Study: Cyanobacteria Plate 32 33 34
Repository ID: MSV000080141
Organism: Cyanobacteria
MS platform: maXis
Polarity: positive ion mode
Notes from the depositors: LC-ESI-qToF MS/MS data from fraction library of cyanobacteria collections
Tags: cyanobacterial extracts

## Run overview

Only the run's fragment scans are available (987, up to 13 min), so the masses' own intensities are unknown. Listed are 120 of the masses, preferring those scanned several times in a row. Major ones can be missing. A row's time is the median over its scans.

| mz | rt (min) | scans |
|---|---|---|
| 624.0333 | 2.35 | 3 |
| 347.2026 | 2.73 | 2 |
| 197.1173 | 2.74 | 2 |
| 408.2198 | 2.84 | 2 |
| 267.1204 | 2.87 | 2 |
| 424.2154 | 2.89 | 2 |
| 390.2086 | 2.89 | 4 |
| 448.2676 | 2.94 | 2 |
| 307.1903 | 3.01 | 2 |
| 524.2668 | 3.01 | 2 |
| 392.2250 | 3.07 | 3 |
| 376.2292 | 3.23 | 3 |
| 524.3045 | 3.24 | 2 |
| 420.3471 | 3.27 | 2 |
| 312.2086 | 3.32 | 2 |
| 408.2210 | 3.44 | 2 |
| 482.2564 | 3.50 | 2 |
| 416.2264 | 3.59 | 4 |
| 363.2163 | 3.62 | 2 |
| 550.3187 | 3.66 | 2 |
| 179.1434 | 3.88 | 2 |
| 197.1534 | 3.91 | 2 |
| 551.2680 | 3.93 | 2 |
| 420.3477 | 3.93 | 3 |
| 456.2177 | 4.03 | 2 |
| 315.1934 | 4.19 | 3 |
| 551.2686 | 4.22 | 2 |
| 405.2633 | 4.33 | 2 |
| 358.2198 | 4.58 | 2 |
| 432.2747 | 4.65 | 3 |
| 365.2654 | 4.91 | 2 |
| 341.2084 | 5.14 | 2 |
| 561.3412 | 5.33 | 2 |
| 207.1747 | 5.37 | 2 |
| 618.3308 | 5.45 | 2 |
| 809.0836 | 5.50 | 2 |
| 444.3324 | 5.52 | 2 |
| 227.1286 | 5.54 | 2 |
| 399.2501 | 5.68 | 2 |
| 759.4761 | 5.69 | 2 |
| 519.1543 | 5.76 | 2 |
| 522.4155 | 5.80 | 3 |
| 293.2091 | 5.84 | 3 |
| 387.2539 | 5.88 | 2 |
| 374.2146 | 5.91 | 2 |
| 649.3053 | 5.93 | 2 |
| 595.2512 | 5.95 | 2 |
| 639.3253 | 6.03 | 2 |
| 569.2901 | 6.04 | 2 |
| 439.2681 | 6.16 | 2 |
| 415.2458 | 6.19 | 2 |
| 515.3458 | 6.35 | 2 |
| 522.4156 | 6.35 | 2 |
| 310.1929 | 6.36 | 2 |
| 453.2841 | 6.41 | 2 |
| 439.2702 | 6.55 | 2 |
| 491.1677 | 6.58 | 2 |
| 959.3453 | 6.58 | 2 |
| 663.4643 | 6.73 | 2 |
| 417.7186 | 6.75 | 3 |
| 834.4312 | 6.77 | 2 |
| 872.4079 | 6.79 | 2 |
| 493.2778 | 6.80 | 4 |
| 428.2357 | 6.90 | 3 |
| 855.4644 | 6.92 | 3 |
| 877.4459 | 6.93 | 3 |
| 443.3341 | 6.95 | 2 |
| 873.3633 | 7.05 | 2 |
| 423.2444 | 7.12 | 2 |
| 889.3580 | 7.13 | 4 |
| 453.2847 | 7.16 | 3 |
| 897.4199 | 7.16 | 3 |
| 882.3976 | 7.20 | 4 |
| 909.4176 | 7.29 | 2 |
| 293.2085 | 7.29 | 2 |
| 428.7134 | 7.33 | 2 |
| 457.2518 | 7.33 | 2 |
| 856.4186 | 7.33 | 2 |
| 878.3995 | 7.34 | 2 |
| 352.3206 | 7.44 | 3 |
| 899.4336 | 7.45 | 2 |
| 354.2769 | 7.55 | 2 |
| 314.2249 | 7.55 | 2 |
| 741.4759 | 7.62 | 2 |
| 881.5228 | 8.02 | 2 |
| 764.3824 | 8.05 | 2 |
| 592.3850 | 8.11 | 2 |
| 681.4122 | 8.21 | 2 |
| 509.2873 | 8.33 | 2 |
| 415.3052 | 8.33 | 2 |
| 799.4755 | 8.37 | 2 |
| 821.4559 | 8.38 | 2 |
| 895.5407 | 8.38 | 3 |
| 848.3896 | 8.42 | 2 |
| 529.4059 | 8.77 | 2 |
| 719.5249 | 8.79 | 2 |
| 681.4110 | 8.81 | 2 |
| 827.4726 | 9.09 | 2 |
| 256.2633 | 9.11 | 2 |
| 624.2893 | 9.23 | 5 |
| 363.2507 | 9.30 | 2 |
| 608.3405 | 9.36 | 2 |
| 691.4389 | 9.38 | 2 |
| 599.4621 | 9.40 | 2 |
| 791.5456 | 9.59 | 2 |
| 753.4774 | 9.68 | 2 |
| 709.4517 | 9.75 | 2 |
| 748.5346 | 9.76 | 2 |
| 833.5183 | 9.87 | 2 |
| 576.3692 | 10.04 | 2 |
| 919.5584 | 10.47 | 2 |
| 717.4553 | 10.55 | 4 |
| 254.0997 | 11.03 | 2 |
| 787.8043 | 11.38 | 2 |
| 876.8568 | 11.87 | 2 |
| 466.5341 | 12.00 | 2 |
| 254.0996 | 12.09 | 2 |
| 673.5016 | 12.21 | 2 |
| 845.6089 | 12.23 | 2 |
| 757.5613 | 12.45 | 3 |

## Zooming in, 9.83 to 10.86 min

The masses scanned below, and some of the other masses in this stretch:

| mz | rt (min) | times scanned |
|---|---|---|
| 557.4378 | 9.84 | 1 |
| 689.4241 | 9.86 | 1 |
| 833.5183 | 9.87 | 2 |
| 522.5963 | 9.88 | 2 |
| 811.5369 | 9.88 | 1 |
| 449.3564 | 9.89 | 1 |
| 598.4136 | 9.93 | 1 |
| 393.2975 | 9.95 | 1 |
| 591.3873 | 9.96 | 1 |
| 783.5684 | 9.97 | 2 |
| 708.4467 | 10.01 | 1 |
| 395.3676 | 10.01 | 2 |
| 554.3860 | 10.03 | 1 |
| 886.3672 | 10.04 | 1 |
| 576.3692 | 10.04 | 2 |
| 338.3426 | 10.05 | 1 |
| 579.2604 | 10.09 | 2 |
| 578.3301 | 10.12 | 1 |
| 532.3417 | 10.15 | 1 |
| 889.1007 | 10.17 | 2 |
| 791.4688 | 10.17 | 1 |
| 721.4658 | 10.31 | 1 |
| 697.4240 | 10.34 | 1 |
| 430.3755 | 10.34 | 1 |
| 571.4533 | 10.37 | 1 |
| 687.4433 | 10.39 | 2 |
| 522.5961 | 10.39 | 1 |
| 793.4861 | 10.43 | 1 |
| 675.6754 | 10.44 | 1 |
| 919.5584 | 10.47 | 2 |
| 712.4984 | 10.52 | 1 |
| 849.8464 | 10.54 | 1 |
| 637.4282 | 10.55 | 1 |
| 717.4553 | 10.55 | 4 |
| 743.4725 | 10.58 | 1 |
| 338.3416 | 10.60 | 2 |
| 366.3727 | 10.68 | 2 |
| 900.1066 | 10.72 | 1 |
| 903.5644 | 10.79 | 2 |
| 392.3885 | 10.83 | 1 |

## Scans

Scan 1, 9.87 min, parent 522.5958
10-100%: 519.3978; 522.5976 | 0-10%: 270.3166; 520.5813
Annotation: Best ion formula, uncertain: C36H76N+.

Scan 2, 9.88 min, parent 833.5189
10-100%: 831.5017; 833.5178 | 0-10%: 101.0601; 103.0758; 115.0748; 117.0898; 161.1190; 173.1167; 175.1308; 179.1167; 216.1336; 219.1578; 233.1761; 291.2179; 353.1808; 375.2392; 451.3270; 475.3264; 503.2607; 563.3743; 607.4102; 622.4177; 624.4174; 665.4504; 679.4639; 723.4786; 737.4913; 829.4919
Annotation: Small ions: 103.0758 C5H11O2+, 101.0601 C5H9O2+. No formula scored well. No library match.

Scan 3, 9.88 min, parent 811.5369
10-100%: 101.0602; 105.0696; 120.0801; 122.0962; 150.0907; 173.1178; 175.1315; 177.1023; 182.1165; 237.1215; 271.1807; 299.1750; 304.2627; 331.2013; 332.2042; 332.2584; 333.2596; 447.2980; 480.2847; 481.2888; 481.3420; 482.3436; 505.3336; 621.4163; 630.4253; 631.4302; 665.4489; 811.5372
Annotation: Small ions: 173.1178 C9H17O3+, 122.0962 C8H12N+, 120.0801 C8H10N+, 105.0696 C8H9+, 101.0602 C5H9O2+. No formula scored well. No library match.

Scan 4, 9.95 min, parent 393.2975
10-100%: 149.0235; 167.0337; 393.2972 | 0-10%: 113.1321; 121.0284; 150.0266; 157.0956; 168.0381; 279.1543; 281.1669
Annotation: C22H42NaO4+; most likely C22H42O4 as [M+Na]+. No structure assigned.

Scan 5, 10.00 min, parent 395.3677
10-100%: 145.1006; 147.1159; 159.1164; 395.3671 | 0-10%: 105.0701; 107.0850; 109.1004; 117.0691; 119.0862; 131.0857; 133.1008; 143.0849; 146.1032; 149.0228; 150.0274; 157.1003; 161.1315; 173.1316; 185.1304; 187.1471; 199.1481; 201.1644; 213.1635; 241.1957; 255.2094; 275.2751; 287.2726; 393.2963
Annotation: Best ion formula, uncertain: C29H47+. (p = 0.88). Class: Steroids and steroid derivatives.
Chance of each structure:
  Ikshusterol, CCC(CCC(C)C1CCC2C3C(O)C=C4CC(O)CCC4(C)C3CCC12C)C(C)C as [M+H-2H2O]+: 0.19
  Stigmast-4-ene-3,6-diol, CCC(CCC(C)C1CCC2C3CC(O)C4=CC(O)CCC4(C)C3CCC12C)C(C)C as [M+H-2H2O]+: 0.04
  CCC(CCC(C)C1CCC2C3C=CC4=CC=CCC4(C)C3CCC12C)C(C)C as [M+H]+: 0.04
  none of these: 0.73
Fragment ions:
  105.0701 = C8H9+
  107.0850 = C8H11+
  109.1004 = C8H13+
  117.0691 = C9H9+
  119.0862 = C9H11+
  131.0857 = C10H11+
  133.1008 = C10H13+
  143.0849 = C11H11+
  145.1006 = C11H13+
  147.1159 = C11H15+
  157.1003 = C12H13+
  159.1164 = C12H15+
  161.1315 = C12H17+
  173.1316 = C13H17+
  187.1471 = C14H19+
  199.1481 = C15H19+
  201.1644 = C15H21+
  213.1635 = C16H21+
  241.1957 = C18H25+
  255.2094 = C19H27+
  287.2726 = C21H35+
  395.3671 = C29H47+ (precursor)

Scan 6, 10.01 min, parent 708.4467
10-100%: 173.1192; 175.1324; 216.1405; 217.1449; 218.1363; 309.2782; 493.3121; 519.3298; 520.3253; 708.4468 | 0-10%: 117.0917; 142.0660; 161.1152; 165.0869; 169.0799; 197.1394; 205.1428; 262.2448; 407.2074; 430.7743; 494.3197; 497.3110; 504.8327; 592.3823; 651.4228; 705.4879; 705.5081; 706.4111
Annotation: Small ions: 142.0660 C10H8N+, 117.0917 C6H13O2+. No formula scored well. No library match.

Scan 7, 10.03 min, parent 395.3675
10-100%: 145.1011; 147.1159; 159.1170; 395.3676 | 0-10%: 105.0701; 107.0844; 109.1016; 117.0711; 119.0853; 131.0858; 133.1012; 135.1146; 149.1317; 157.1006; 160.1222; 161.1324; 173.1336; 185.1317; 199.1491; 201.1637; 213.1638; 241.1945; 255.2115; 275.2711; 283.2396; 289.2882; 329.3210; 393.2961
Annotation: Best ion formula, uncertain: C29H47+. (p = 0.88). Class: Steroids and steroid derivatives.
Chance of each structure:
  Ikshusterol, CCC(CCC(C)C1CCC2C3C(O)C=C4CC(O)CCC4(C)C3CCC12C)C(C)C as [M+H-2H2O]+: 0.19
  Stigmast-4-ene-3,6-diol, CCC(CCC(C)C1CCC2C3CC(O)C4=CC(O)CCC4(C)C3CCC12C)C(C)C as [M+H-2H2O]+: 0.04
  CCC(CCC(C)C1CCC2C3C=CC4=CC=CCC4(C)C3CCC12C)C(C)C as [M+H]+: 0.04
  none of these: 0.73
Fragment ions:
  105.0701 = C8H9+
  107.0844 = C8H11+
  109.1016 = C8H13+
  119.0853 = C9H11+
  131.0858 = C10H11+
  133.1012 = C10H13+
  145.1011 = C11H13+
  147.1159 = C11H15+
  149.1317 = C11H17+
  157.1006 = C12H13+
  159.1170 = C12H15+
  161.1324 = C12H17+
  185.1317 = C14H17+
  199.1491 = C15H19+
  201.1637 = C15H21+
  213.1638 = C16H21+
  241.1945 = C18H25+
  255.2115 = C19H27+
  289.2882 = C21H37+
  329.3210 = C24H41+
  395.3676 = C29H47+ (precursor)

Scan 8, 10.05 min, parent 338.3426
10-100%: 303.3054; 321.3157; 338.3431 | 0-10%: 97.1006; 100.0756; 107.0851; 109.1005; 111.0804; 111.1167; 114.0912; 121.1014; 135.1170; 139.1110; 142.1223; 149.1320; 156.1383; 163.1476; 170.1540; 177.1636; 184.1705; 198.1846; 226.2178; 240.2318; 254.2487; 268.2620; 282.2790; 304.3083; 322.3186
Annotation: C22H44NO+; most likely C22H43NO as [M+H]+. No structure assigned. (p = 0.96). Class: Fatty Acyls.
Fragment ions:
  97.1006 = C7H13+
  100.0756 = C5H10NO+
  107.0851 = C8H11+
  109.1005 = C8H13+
  111.0804 = C7H11O+
  111.1167 = C8H15+
  114.0912 = C6H12NO+
  121.1014 = C9H13+
  135.1170 = C10H15+
  139.1110 = C9H15O+
  142.1223 = C8H16NO+
  149.1320 = C11H17+
  156.1383 = C9H18NO+
  163.1476 = C12H19+
  170.1540 = C10H20NO+
  177.1636 = C13H21+
  184.1705 = C11H22NO+
  198.1846 = C12H24NO+
  226.2178 = C14H28NO+
  240.2318 = C15H30NO+
  254.2487 = C16H32NO+
  268.2620 = C17H34NO+
  282.2790 = C18H36NO+
  303.3054 = C22H39+
  321.3157 = C22H41O+
  338.3431 = C22H44NO+ (precursor)

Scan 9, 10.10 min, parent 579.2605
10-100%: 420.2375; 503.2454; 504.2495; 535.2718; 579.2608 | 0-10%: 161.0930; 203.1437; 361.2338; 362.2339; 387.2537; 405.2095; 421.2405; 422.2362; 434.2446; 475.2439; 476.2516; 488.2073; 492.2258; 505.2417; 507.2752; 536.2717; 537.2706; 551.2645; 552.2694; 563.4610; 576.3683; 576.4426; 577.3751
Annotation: Neutral losses: CO to 551.2645, CO2 to 535.2718. No formula scored well. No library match.

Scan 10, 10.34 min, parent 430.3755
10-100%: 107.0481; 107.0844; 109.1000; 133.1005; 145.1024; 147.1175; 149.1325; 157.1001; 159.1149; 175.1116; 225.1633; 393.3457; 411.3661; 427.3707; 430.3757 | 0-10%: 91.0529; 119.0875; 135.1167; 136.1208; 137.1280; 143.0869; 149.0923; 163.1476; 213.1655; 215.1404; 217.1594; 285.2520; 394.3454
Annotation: Small ions: 163.1476 C12H19+, 149.1325 C11H17+, 147.1175 C11H15+, 135.1167 C10H15+, 133.1005 C10H13+. No formula scored well. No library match.

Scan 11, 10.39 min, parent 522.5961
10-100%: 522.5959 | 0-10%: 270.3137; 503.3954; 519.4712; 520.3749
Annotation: Best ion formula, uncertain: C36H76N+.

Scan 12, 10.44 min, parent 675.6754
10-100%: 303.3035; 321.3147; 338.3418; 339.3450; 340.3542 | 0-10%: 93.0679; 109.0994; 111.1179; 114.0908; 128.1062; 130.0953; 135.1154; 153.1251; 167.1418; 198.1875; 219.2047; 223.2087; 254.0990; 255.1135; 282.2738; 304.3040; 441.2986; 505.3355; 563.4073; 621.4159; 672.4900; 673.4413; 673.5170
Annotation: Best ion formula, uncertain: C44H87N2O2+. (p = 0.58).
Fragment ions:
  114.0908 = C6H12NO+
  128.1062 = C7H14NO+
  303.3035 = C22H39+
  321.3147 = C22H41O+
  338.3418 = C22H44NO+

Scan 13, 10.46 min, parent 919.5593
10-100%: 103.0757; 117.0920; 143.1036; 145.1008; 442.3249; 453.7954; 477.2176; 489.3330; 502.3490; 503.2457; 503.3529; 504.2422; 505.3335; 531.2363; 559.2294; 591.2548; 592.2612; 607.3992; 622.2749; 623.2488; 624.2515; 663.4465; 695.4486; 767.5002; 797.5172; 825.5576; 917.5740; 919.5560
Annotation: Small ions: 145.1008 C11H13+, 117.0920 C6H13O2+, 103.0757 C5H11O2+. No formula scored well. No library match.

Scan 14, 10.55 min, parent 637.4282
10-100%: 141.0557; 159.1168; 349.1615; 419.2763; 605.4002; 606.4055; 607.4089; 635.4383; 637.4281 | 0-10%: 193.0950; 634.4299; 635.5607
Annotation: Neutral losses: CH4O to 605.4002. Small ions: 159.1168 C12H15+. No formula scored well. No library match.

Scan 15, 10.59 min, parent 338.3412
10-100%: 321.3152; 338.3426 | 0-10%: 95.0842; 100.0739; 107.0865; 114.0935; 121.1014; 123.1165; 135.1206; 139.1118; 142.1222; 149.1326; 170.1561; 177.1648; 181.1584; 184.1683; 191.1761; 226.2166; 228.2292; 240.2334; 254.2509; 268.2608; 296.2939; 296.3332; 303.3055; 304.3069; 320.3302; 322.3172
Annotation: Tentatively the lipid FA 22:1 amide (C22H43NO, [M+H]+). (p = 0.54).
Fragment ions:
  107.0865 = C8H11+
  121.1014 = C9H13+
  123.1165 = C9H15+
  139.1118 = C9H15O+
  142.1222 = C8H16NO+
  149.1326 = C11H17+
  177.1648 = C13H21+
  181.1584 = C12H21O+
  184.1683 = C11H22NO+
  226.2166 = C14H28NO+
  240.2334 = C15H30NO+
  296.2939 = C19H38NO+
  303.3055 = C22H39+
  320.3302 = C22H42N+
  321.3152 = C22H41O+
  338.3426 = C22H44NO+ (precursor)

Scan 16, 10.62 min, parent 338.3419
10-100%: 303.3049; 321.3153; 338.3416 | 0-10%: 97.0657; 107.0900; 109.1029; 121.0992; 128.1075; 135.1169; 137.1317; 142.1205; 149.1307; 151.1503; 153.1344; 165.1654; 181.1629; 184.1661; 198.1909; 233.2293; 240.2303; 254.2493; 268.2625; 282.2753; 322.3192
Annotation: Tentatively the lipid FA 22:1 amide (C22H43NO, [M+H]+).

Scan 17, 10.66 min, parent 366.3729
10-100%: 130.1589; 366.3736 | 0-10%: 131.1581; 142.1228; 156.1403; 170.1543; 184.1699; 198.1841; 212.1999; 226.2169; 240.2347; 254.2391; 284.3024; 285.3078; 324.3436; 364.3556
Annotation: C24H48NO+; most likely C24H47NO as [M+H]+. No structure assigned. (p = 0.93).
Chance of each structure for C24H47NO [M+H]+:
  CCCCCCC=CCCCCCCCC(=O)NCCCCCCCC (in silico): 0.09
  CCCCCCC=CCCCCCCCC(=O)N(CCCC)CCCC (in silico): 0.07
  none of these: 0.84
Fragment ions:
  130.1589 = C8H20N+
  142.1228 = C8H16NO+
  170.1543 = C10H20NO+
  184.1699 = C11H22NO+
  198.1841 = C12H24NO+
  212.1999 = C13H26NO+
  226.2169 = C14H28NO+
  366.3736 = C24H48NO+ (precursor)

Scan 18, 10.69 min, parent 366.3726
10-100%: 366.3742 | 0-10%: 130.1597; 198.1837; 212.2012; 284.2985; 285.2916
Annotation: Best ion formula, uncertain: C24H48NO+.

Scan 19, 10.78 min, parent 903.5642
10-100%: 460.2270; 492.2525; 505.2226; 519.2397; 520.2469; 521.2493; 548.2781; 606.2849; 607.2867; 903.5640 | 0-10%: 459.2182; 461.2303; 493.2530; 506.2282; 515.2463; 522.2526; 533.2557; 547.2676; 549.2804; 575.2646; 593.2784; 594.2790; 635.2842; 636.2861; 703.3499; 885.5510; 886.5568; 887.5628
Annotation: Best ion formula, uncertain: C55H75N4O7+. This scan alone may not settle the call. (p = 0.73).
Fragment ions:
  460.2270 = C32H30NO2+
  492.2525 = C33H34NO3+
  575.2646 = C35H35N4O4+
  593.2784 = C35H37N4O5+
  606.2849 = C38H40NO6+
  635.2842 = C37H39N4O6+
  636.2861 = C38H40N2O7+•
  703.3499 = C42H47N4O6+
  885.5510 = C55H73N4O6+
  886.5568 = C55H74N4O6+•
  903.5640 = C55H75N4O7+ (precursor)

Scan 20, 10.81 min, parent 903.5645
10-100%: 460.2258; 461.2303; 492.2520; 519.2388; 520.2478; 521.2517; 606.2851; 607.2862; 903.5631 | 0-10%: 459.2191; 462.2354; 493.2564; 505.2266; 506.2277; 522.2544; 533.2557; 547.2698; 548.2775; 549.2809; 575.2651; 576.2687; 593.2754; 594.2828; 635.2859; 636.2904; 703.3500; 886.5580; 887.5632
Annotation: Best ion formula, uncertain: C55H75N4O7+. This scan alone may not settle the call. (p = 0.74).
Fragment ions:
  505.2266 = C31H29N4O3+
  506.2277 = C28H32N3O6+
  520.2478 = C34H34NO4+
  575.2651 = C35H35N4O4+
  576.2687 = C32H38N3O7+
  593.2754 = C35H37N4O5+
  594.2828 = C37H40NO6+
  606.2851 = C38H40NO6+
  635.2859 = C37H39N4O6+
  703.3500 = C42H47N4O6+
  903.5631 = C55H75N4O7+ (precursor)

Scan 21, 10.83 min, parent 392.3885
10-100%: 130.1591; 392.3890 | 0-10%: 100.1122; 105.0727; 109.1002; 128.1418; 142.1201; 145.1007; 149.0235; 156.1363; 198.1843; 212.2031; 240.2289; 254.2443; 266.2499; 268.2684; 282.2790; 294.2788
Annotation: Best ion formula, uncertain: C26H50NO+. This scan alone may not settle the call. (p = 0.78).
Chance of each structure for C26H49NO [M+H]+:
  N-octyloctadeca-9,12-dienamide, CCCCCC=CCC=CCCCCCCCC(=O)NCCCCCCCC: 0.30
  N,N-dibutyloctadeca-9,12-dienamide, CCCCCC=CCC=CCCCCCCCC(=O)N(CCCC)CCCC: 0.06
  none of these: 0.64
Fragment ions:
  100.1122 = C6H14N+
  109.1002 = C8H13+
  130.1591 = C8H20N+
  145.1007 = C11H13+
  198.1843 = C12H24NO+
  282.2790 = C18H36NO+
  294.2788 = C19H36NO+
  392.3890 = C26H50NO+ (precursor)

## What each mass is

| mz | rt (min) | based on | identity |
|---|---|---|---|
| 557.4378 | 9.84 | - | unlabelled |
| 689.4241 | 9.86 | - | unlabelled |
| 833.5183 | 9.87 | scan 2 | unlabelled |
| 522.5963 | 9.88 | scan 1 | tentatively C36H76N+ |
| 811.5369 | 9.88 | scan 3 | unlabelled |
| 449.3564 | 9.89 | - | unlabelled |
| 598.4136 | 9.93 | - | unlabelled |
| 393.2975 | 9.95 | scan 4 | probably C22H42O4 [M+Na]+ |
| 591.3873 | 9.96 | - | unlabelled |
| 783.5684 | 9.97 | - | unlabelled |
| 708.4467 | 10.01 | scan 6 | unlabelled |
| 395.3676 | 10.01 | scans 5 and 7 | tentatively C29H47+ |
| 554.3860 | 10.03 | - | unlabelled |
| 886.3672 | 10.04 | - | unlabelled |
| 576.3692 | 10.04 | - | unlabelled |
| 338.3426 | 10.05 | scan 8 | probably C22H43NO [M+H]+ |
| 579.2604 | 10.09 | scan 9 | unlabelled |
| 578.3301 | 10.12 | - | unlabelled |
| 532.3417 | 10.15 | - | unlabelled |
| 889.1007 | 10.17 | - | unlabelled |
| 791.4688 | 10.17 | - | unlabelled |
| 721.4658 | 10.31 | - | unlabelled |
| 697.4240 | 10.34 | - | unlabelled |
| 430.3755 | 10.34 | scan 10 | unlabelled |
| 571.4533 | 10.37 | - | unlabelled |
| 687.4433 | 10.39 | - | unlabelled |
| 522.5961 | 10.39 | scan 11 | tentatively C36H76N+ |
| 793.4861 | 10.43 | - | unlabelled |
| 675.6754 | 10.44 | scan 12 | tentatively C44H87N2O2+ |
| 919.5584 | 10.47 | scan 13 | unlabelled |
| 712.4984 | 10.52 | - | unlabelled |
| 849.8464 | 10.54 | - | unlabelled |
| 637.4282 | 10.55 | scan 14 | unlabelled |
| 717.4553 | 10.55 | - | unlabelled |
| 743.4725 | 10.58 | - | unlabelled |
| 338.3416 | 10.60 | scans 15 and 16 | tentatively FA 22:1 amide, C22H43NO [M+H]+, usually a lab contaminant |
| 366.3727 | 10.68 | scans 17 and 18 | probably C24H47NO [M+H]+ |
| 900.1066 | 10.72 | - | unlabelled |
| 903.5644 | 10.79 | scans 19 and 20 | tentatively C55H75N4O7+ |
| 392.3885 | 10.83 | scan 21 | tentatively C26H50NO+ |